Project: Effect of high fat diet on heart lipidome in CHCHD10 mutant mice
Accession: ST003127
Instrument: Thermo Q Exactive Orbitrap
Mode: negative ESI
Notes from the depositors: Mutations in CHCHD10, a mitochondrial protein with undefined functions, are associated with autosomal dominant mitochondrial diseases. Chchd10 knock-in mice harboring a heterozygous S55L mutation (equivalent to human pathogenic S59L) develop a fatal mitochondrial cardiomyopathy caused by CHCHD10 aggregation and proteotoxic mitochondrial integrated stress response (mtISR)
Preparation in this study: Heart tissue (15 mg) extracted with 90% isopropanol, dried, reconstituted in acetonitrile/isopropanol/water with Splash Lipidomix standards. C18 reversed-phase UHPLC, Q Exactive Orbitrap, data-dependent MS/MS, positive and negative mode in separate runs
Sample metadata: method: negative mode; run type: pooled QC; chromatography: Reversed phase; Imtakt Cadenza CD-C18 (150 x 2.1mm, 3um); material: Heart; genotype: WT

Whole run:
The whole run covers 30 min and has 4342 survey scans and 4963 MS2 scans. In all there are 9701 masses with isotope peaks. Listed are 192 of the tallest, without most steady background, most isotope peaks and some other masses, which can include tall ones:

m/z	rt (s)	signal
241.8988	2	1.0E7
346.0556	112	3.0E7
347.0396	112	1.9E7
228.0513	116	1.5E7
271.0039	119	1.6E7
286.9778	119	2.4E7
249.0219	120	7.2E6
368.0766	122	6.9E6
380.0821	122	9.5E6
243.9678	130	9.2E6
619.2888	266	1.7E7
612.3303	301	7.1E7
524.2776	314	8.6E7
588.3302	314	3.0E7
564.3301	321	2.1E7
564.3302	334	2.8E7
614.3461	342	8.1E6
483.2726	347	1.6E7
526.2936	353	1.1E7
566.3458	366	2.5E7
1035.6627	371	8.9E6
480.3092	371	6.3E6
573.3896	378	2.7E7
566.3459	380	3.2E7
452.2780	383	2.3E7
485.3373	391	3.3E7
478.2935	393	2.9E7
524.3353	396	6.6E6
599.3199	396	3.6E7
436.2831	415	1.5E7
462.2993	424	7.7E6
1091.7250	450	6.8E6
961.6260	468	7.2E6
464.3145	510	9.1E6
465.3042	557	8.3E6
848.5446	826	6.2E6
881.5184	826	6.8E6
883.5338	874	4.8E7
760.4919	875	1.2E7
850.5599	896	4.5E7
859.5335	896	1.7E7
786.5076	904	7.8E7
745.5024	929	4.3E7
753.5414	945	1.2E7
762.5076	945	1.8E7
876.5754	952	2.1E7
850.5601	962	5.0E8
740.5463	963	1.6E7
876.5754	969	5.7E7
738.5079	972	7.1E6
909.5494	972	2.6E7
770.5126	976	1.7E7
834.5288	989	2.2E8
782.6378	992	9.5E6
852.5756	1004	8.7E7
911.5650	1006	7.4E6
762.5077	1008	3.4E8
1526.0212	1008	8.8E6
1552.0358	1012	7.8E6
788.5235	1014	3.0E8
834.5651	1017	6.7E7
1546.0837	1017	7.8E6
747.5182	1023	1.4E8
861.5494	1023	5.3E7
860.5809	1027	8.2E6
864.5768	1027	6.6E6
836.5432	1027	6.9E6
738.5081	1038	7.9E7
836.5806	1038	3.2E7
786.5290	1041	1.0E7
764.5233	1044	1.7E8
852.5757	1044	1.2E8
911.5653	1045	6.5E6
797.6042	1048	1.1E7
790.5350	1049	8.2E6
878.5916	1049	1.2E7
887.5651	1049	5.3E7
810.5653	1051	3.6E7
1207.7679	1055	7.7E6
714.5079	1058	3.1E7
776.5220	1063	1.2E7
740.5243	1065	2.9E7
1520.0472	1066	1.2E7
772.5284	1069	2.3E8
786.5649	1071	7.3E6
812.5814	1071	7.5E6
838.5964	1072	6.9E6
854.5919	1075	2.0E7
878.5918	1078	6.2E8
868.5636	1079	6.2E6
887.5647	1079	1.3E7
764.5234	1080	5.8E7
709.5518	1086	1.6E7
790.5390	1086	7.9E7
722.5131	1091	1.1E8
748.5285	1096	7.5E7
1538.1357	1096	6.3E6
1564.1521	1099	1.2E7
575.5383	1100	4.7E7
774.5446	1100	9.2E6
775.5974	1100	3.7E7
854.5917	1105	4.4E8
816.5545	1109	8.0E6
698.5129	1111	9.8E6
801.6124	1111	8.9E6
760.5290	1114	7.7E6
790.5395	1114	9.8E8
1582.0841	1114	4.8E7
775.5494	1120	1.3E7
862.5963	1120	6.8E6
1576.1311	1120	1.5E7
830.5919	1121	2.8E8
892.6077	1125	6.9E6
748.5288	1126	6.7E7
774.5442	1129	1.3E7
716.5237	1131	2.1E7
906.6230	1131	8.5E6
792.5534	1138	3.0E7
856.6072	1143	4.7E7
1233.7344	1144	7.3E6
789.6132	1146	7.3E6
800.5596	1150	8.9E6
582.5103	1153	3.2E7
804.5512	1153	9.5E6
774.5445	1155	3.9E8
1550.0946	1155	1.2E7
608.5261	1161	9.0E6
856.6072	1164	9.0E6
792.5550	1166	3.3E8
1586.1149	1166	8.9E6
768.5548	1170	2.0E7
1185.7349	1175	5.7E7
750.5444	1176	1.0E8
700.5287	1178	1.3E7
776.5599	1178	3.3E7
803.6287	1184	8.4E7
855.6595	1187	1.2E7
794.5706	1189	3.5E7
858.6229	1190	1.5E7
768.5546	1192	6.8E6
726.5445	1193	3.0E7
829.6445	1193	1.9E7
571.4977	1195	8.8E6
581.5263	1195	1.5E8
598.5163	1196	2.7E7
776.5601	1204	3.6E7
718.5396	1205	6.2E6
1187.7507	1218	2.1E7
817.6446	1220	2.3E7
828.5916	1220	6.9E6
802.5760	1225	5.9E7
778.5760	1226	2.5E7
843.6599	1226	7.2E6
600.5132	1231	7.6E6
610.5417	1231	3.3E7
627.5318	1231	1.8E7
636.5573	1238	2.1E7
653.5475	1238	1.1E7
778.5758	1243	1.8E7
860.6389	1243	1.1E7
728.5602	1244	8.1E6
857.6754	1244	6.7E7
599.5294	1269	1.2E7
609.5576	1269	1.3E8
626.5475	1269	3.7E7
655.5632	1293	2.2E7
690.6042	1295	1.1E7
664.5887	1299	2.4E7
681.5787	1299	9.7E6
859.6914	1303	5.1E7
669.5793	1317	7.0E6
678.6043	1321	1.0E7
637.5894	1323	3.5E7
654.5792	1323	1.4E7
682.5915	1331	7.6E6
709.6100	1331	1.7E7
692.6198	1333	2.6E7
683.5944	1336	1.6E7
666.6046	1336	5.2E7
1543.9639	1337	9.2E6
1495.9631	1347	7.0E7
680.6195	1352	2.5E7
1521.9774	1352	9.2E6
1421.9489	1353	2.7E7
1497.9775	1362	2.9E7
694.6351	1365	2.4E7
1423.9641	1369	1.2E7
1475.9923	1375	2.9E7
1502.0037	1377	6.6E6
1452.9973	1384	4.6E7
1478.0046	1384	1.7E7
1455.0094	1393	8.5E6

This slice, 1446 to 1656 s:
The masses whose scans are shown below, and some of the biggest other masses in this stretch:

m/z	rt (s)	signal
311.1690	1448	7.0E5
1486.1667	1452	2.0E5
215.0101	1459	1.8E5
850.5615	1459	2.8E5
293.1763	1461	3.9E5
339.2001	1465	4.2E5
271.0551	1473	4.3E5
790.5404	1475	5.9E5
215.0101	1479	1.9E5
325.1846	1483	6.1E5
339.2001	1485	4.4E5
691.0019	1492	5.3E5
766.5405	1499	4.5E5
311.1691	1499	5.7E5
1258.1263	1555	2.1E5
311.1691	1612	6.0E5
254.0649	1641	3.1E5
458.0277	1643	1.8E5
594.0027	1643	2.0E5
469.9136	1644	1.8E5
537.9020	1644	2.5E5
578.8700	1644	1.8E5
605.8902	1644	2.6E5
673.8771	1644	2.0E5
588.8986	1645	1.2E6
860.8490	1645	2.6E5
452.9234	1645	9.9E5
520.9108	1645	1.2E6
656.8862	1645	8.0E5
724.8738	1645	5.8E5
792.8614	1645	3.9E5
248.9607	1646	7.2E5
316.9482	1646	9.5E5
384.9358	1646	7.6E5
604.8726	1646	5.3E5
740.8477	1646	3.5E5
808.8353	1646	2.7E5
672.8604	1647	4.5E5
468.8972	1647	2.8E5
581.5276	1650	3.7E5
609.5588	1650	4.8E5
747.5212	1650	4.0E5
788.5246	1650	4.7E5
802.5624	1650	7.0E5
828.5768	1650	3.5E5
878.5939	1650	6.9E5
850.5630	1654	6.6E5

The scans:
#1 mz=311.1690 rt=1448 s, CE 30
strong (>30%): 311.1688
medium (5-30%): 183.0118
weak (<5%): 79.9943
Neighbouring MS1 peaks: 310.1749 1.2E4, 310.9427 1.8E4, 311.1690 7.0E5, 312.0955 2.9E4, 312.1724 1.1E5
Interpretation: C17H27O3S-; most likely C17H28O3S as [M-H]-. No structure assigned. This scan alone may not settle the call. Estimated probability 0.81.
Possible structures for C17H28O3S [M-H]- (probability): C11-LAS, CCCCCCC(CCCC)c1ccc(S(=O)(=O)O)cc1: 0.28 | 4-undecan-3-ylbenzenesulfonic acid, CCCCCCCCC(CC)c1ccc(S(=O)(=O)O)cc1: 0.13 | 4-undecylbenzenesulfonic acid, CCCCCCCCCCCc1ccc(S(=O)(=O)O)cc1: 0.06 | something else: 0.53
Peak formulas, by exact mass: 183.0118 C8H7O3S- (C9H20 lost) | 311.1688 precursor

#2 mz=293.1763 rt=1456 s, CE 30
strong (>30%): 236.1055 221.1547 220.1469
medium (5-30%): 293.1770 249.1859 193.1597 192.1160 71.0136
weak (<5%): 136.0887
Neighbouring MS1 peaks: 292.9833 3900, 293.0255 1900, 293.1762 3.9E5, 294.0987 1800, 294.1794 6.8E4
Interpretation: Likely CC(C)(C)C1=CC(O)(CCC(=O)O)C=C(C(C)(C)C)C1=O or a close isomer (C17H26O4, [M-H]-). Estimated probability 0.83. Likely class: Prenol lipids.
Possible structures for C17H26O4 [M-H]- (probability): CC(C)(C)C1=CC(O)(CCC(=O)O)C=C(C(C)(C)C)C1=O: 0.46 | something else: 0.54
Peak formulas, by exact mass: 71.0136 C3H3O2- | 192.1160 C12H16O2-• | 193.1597 C13H21O- (C4H4O3 lost) | 220.1469 C14H20O2-• | 221.1547 C14H21O2- (C3H4O2 lost) | 236.1055 C13H16O4-• | 249.1859 C16H25O2- (CO2 lost) | 293.1770 precursor

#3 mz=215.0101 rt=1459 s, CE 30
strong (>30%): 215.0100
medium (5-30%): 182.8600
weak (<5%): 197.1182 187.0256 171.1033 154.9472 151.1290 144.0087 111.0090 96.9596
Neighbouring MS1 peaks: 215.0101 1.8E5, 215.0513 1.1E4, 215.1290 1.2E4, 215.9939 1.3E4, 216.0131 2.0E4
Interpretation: Reads as inorganic or metal-containing ion. Estimated probability 0.80.

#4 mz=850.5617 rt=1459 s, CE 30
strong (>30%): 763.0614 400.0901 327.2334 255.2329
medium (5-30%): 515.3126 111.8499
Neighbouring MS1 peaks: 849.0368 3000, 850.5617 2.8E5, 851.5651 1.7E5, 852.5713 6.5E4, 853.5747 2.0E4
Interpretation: Likely the lipid PC 38:6 (C46H80NO8P, [M+HCOO]-). Estimated probability 0.72.
Peak formulas, by exact mass: 255.2329 C16H31O2- | 327.2334 C22H31O2-

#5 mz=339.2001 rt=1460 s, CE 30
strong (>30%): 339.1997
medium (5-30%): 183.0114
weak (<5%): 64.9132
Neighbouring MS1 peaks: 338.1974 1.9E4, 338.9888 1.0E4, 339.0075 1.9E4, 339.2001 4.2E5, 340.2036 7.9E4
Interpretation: Best ion formula, uncertain: C19H31O3S-. This scan alone may not settle the call. Estimated probability 0.70.
Peak formulas, by exact mass: 183.0114 C8H7O3S- (C11H24 lost) | 339.1997 precursor

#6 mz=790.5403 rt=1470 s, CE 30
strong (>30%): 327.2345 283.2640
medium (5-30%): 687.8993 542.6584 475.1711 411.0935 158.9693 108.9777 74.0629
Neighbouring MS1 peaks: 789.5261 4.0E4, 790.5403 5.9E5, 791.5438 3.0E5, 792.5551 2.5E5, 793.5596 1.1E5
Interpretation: Best ion formula, uncertain: C45H77NO8P-.

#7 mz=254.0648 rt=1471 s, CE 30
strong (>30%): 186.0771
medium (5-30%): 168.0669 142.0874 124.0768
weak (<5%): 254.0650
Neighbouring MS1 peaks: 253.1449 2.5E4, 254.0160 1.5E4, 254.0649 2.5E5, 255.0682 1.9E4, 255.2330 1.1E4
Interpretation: Unassigned.

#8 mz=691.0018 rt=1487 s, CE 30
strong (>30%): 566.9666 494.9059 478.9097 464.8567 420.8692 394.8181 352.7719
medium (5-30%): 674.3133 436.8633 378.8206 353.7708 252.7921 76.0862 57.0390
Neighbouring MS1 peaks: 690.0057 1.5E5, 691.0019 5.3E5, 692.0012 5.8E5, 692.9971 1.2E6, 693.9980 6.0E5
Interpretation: Reads as inorganic or metal-containing ion. Estimated probability 0.80.

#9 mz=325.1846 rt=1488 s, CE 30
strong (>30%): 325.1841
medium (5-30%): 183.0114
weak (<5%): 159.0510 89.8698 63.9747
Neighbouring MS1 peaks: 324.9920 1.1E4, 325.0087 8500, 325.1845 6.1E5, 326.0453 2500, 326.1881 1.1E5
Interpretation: Best ion formula, uncertain: C18H29O3S-. Estimated probability 0.60.
Peak formulas, by exact mass: 183.0114 C8H7O3S- (C10H22 lost) | 325.1841 precursor

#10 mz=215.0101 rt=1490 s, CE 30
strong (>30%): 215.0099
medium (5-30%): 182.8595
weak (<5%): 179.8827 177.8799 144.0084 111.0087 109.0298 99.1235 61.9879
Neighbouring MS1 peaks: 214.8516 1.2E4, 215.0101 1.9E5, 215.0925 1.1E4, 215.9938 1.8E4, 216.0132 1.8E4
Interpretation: Reads as inorganic or metal-containing ion. Estimated probability 0.80.

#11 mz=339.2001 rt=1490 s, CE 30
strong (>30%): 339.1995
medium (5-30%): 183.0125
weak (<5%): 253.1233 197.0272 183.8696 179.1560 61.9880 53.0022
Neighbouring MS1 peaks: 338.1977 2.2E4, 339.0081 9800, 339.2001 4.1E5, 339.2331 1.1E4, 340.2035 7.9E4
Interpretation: Best ion formula, uncertain: C19H31O3S-. Estimated probability 0.57.
Peak formulas, by exact mass: 183.0125 C8H7O3S- (C11H24 lost) | 197.0272 C9H9O3S- (C10H22 lost) | 339.1995 precursor

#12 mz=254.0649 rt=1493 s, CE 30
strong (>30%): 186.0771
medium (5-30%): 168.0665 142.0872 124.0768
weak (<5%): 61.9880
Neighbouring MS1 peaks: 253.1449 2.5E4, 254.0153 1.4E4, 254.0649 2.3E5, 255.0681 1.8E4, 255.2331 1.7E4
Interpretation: Unassigned.

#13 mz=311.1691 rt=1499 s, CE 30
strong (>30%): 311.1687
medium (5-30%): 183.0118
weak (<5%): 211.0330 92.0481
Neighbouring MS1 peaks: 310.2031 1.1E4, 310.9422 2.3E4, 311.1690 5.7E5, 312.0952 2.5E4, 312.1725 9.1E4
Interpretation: C17H27O3S-; most likely C17H28O3S as [M-H]-. No structure assigned. This scan alone may not settle the call. Estimated probability 0.75.
Possible structures for C17H28O3S [M-H]- (probability): 4-undecan-3-ylbenzenesulfonic acid, CCCCCCCCC(CC)c1ccc(S(=O)(=O)O)cc1: 0.24 | C11-LAS, CCCCCCC(CCCC)c1ccc(S(=O)(=O)O)cc1: 0.07 | 4-undecylbenzenesulfonic acid, CCCCCCCCCCCc1ccc(S(=O)(=O)O)cc1: 0.05 | something else: 0.64
Peak formulas, by exact mass: 183.0118 C8H7O3S- (C9H20 lost) | 311.1687 precursor

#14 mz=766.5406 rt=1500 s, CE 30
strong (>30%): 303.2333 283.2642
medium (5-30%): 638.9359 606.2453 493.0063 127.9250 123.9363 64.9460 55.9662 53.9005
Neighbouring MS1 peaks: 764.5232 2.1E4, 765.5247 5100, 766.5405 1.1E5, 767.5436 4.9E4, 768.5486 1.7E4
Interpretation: Best ion formula, uncertain: C43H77NO8P-. This scan alone may not settle the call. Some main peaks are unassigned, so the spectrum may be mixed.

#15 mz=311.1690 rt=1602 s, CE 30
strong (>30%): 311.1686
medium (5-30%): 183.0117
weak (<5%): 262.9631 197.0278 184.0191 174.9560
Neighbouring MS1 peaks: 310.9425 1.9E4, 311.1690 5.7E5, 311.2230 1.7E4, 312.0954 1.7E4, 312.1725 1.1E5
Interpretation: C17H27O3S-; most likely C17H28O3S as [M-H]-. No structure assigned. Estimated probability 0.90.
Peak formulas, by exact mass: 183.0117 C8H7O3S- (C9H20 lost) | 197.0278 C9H9O3S- (C8H18 lost) | 311.1686 precursor

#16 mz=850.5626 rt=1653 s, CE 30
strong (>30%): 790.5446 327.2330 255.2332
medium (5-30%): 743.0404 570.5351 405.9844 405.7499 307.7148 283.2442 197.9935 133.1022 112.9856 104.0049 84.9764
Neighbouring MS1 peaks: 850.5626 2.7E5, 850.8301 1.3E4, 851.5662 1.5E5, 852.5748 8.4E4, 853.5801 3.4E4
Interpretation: Lipid PC 38:6 (C46H80NO8P, [M+HCOO]-); chains and positions are not fixed. Estimated probability 0.94.
Peak formulas, by exact mass: 133.1022 C10H13- | 255.2332 C16H31O2- | 327.2330 C22H31O2-

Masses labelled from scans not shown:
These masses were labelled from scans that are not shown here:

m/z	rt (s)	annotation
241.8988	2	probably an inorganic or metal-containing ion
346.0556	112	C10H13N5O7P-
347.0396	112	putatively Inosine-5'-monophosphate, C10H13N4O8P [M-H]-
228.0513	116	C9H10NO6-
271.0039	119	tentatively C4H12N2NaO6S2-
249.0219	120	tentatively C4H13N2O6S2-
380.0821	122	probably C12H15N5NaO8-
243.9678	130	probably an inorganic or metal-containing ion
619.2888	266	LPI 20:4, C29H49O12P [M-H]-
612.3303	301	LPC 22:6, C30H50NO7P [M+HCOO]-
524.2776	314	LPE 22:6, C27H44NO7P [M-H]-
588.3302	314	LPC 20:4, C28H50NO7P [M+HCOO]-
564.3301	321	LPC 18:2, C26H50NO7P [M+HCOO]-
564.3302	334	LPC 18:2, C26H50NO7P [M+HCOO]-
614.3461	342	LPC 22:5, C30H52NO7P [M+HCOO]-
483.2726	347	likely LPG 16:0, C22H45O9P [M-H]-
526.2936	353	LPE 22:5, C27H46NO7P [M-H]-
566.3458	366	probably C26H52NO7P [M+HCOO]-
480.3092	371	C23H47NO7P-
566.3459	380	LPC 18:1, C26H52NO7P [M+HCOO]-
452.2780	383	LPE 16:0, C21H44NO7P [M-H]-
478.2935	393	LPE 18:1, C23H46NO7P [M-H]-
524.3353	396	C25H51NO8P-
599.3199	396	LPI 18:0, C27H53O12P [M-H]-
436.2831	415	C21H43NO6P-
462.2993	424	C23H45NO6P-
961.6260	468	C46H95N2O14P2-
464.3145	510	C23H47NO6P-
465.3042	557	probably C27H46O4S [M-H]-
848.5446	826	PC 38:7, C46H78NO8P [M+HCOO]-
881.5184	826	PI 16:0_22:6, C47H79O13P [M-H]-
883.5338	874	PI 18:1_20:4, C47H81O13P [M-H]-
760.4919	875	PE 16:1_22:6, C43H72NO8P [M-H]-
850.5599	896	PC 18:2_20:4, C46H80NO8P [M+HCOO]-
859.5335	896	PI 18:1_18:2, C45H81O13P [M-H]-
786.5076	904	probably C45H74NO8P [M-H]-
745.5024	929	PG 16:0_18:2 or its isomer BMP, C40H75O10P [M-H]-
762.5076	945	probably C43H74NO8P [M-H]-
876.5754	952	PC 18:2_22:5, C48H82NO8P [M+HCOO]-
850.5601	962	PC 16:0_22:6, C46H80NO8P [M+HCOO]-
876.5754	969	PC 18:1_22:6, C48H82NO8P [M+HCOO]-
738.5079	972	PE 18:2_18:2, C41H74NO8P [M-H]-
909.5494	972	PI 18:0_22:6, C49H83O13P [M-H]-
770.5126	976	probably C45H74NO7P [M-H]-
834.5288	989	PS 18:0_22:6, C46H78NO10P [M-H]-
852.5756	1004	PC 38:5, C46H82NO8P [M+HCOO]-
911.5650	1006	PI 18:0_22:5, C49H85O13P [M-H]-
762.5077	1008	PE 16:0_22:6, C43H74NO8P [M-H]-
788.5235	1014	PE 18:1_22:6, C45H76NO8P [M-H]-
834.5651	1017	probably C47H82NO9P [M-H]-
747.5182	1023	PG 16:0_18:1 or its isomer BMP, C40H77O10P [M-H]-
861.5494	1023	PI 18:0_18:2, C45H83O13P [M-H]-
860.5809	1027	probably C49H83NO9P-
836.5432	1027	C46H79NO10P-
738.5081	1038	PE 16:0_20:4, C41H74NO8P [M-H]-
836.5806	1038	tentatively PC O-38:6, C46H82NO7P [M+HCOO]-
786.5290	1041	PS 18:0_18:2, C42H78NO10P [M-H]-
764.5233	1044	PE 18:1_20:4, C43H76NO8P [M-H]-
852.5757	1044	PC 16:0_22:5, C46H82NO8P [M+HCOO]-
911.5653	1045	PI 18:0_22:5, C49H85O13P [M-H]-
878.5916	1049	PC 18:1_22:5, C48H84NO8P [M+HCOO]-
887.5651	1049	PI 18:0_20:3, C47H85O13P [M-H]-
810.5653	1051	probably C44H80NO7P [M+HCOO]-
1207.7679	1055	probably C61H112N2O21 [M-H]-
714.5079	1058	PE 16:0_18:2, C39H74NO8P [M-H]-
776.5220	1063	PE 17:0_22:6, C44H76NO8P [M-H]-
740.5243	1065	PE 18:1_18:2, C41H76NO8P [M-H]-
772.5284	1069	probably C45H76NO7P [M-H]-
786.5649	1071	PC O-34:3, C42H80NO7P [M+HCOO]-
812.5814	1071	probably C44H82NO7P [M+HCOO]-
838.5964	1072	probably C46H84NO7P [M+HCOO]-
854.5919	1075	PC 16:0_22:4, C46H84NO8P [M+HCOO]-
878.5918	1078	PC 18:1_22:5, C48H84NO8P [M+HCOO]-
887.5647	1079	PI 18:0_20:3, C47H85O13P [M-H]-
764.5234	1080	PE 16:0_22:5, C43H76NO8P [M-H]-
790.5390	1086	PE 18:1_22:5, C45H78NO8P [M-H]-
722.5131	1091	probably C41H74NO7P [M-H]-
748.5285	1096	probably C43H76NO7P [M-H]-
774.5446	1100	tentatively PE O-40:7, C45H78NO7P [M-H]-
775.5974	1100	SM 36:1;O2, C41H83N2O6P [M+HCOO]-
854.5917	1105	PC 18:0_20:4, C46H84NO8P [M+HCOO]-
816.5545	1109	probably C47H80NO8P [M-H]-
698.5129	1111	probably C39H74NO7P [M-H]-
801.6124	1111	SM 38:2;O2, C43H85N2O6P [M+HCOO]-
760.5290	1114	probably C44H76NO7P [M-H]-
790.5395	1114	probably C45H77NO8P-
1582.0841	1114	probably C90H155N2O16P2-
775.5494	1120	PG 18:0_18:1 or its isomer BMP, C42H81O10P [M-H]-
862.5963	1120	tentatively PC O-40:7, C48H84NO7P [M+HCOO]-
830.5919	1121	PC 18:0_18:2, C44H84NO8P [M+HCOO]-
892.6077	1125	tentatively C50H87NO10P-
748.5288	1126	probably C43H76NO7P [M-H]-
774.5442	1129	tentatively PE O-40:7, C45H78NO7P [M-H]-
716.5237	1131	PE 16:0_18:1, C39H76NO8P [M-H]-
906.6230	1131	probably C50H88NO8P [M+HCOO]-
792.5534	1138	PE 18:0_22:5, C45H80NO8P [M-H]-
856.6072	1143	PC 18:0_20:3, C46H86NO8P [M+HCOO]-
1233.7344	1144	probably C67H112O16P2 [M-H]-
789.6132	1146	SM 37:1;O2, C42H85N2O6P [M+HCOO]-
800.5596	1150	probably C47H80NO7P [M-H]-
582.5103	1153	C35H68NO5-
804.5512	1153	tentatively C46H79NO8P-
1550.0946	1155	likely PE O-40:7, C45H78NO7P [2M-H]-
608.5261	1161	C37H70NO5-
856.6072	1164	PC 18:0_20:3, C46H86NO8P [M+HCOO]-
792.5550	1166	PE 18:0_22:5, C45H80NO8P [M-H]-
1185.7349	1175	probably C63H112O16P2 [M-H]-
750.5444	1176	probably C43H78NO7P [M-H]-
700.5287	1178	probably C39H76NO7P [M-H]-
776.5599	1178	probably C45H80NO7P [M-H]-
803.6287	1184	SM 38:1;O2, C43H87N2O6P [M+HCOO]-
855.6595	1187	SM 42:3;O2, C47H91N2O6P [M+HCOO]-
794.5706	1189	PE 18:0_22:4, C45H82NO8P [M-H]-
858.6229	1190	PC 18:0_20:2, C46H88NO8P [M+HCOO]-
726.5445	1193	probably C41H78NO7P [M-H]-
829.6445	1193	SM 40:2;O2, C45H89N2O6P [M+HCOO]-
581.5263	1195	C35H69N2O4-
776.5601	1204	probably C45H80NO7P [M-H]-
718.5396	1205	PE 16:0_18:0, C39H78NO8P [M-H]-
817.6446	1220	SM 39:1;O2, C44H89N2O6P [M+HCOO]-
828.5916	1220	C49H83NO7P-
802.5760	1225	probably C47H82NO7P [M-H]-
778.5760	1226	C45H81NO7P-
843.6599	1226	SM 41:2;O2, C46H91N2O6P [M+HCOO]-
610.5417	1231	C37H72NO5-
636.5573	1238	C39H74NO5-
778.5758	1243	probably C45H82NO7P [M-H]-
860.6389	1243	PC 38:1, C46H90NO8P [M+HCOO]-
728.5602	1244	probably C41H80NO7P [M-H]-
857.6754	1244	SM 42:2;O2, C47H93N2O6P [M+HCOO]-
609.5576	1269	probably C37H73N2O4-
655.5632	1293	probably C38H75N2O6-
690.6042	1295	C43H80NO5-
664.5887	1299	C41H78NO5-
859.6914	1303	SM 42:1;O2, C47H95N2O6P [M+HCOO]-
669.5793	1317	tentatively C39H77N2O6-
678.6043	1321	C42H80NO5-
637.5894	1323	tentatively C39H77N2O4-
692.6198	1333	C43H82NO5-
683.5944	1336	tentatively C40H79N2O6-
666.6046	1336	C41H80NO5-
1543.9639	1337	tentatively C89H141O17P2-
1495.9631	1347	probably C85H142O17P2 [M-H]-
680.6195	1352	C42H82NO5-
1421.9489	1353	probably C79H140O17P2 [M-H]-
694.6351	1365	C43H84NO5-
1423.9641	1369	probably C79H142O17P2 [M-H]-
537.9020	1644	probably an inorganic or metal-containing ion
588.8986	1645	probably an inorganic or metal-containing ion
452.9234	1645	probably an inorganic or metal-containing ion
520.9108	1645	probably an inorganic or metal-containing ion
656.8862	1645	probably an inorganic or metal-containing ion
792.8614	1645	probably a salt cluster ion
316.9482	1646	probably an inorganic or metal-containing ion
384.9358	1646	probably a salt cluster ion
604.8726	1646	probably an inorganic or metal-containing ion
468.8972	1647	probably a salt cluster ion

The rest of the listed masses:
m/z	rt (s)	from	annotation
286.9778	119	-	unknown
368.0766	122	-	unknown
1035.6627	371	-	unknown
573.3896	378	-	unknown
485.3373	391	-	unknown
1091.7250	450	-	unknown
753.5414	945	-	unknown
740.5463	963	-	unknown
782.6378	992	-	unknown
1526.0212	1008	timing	probably [2M-H]- of the molecule that gives 762.5077 (PE 16:0_22:6)
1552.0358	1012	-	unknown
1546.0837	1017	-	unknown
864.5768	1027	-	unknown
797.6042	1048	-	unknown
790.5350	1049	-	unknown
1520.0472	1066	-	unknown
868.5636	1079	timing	probably [M+Cl]- of the molecule that gives 878.5918 (PC 18:1_22:5)
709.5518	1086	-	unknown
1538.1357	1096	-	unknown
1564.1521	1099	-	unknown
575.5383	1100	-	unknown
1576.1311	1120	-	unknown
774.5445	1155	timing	probably [M-H]- of the molecule that gives 1550.0946 (likely PE O-40:7)
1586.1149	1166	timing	probably [2M-H]- of the molecule that gives 792.5550 (PE 18:0_22:5)
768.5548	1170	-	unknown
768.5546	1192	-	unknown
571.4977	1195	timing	probably [M+Cl]- of the molecule that gives 581.5263 (C34H68N2O2)
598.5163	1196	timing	probably [M+NO3]- of the molecule that gives 581.5263 (C34H68N2O2)
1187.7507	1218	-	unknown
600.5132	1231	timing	probably [M+Cl]- of the molecule that gives 610.5417 (C36H71NO3)
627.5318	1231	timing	probably [M+NO3]- of the molecule that gives 610.5417 (C36H71NO3)
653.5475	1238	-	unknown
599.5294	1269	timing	probably [M+Cl]- of the molecule that gives 609.5576 (C36H72N2O2)
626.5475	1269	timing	probably [M+NO3]- of the molecule that gives 609.5576 (C36H72N2O2)
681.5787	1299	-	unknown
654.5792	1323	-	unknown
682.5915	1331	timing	probably [M+Cl]- of the molecule that gives 692.6198 (C42H81NO3)
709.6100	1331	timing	probably [M+NO3]- of the molecule that gives 692.6198 (C42H81NO3)
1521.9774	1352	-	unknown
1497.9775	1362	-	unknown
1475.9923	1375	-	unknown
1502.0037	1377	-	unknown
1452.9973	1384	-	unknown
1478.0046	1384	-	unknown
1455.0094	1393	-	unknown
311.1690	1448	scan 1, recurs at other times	probably C17H28O3S [M-H]- (perhaps background, or a peak's tail)
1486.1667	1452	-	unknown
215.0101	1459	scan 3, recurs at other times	probably an inorganic or metal-containing ion (perhaps background, or a peak's tail)
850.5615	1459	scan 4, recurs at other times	likely PC 38:6, C46H80NO8P [M+HCOO]- (perhaps background, or a peak's tail)
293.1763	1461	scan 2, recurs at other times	likely CC(C)(C)C1=CC(O)(CCC(=O)O)C=C(C(C)(C)C)C1=O or an isomer, C17H26O4 [M-H]-, usually a lab contaminant (perhaps background, or a peak's tail)
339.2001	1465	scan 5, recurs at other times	tentatively C19H31O3S- (perhaps background, or a peak's tail)
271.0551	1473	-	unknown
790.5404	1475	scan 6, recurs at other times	tentatively C45H77NO8P- (perhaps background, or a peak's tail)
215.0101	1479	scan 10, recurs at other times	probably an inorganic or metal-containing ion (perhaps background, or a peak's tail)
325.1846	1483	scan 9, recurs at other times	tentatively C18H29O3S- (perhaps background, or a peak's tail)
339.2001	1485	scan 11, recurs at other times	tentatively C19H31O3S- (perhaps background, or a peak's tail)
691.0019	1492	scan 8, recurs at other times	probably an inorganic or metal-containing ion (perhaps background, or a peak's tail)
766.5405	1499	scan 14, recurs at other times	tentatively C43H77NO8P- (the spectrum may be mixed) (perhaps background, or a peak's tail)
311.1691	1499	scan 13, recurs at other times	probably C17H28O3S [M-H]- (perhaps background, or a peak's tail)
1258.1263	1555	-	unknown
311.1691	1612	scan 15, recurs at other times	probably C17H28O3S [M-H]- (perhaps background, or a peak's tail)
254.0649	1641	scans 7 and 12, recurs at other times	unknown (perhaps background, or a peak's tail)
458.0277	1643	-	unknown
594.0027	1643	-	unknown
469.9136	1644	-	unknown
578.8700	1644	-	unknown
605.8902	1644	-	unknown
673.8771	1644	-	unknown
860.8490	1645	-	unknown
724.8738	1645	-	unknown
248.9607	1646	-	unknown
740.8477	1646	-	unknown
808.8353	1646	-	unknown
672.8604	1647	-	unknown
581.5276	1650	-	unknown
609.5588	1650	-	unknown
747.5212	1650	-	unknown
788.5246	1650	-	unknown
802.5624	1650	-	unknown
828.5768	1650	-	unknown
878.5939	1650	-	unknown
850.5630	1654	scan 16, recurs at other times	PC 38:6, C46H80NO8P [M+HCOO]- (perhaps background, or a peak's tail)

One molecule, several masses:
- At 1008 s, 2 masses probably come from one molecule, PE 16:0_22:6 (C43H74NO8P): 762.5077 [M-H]- and 1526.0212 [2M-H]-.
- At 1078 s, 2 masses probably come from one molecule, PC 18:1_22:5 (C48H84NO8P): 878.5918 [M+HCOO]- and 868.5636 [M+Cl]-.
- At 1155 s, 2 masses probably come from one molecule, likely PE O-40:7 (C45H78NO7P): 1550.0946 [2M-H]- and 774.5445 [M-H]-.
- At 1166 s, 2 masses probably come from one molecule, PE 18:0_22:5 (C45H80NO8P): 792.5550 [M-H]- and 1586.1149 [2M-H]-.
- At 1195 s, 3 masses probably come from one molecule, C34H68N2O2: 581.5263 [M+HCOO]-, 571.4977 [M+Cl]- and 598.5163 [M+NO3]-.
- At 1231 s, 3 masses probably come from one molecule, C36H71NO3: 610.5417 [M+HCOO]-, 600.5132 [M+Cl]- and 627.5318 [M+NO3]-.
- At 1269 s, 3 masses probably come from one molecule, C36H72N2O2: 609.5576 [M+HCOO]-, 599.5294 [M+Cl]- and 626.5475 [M+NO3]-.
- At 1333 s, 3 masses probably come from one molecule, C42H81NO3: 692.6198 [M+HCOO]-, 682.5915 [M+Cl]- and 709.6100 [M+NO3]-.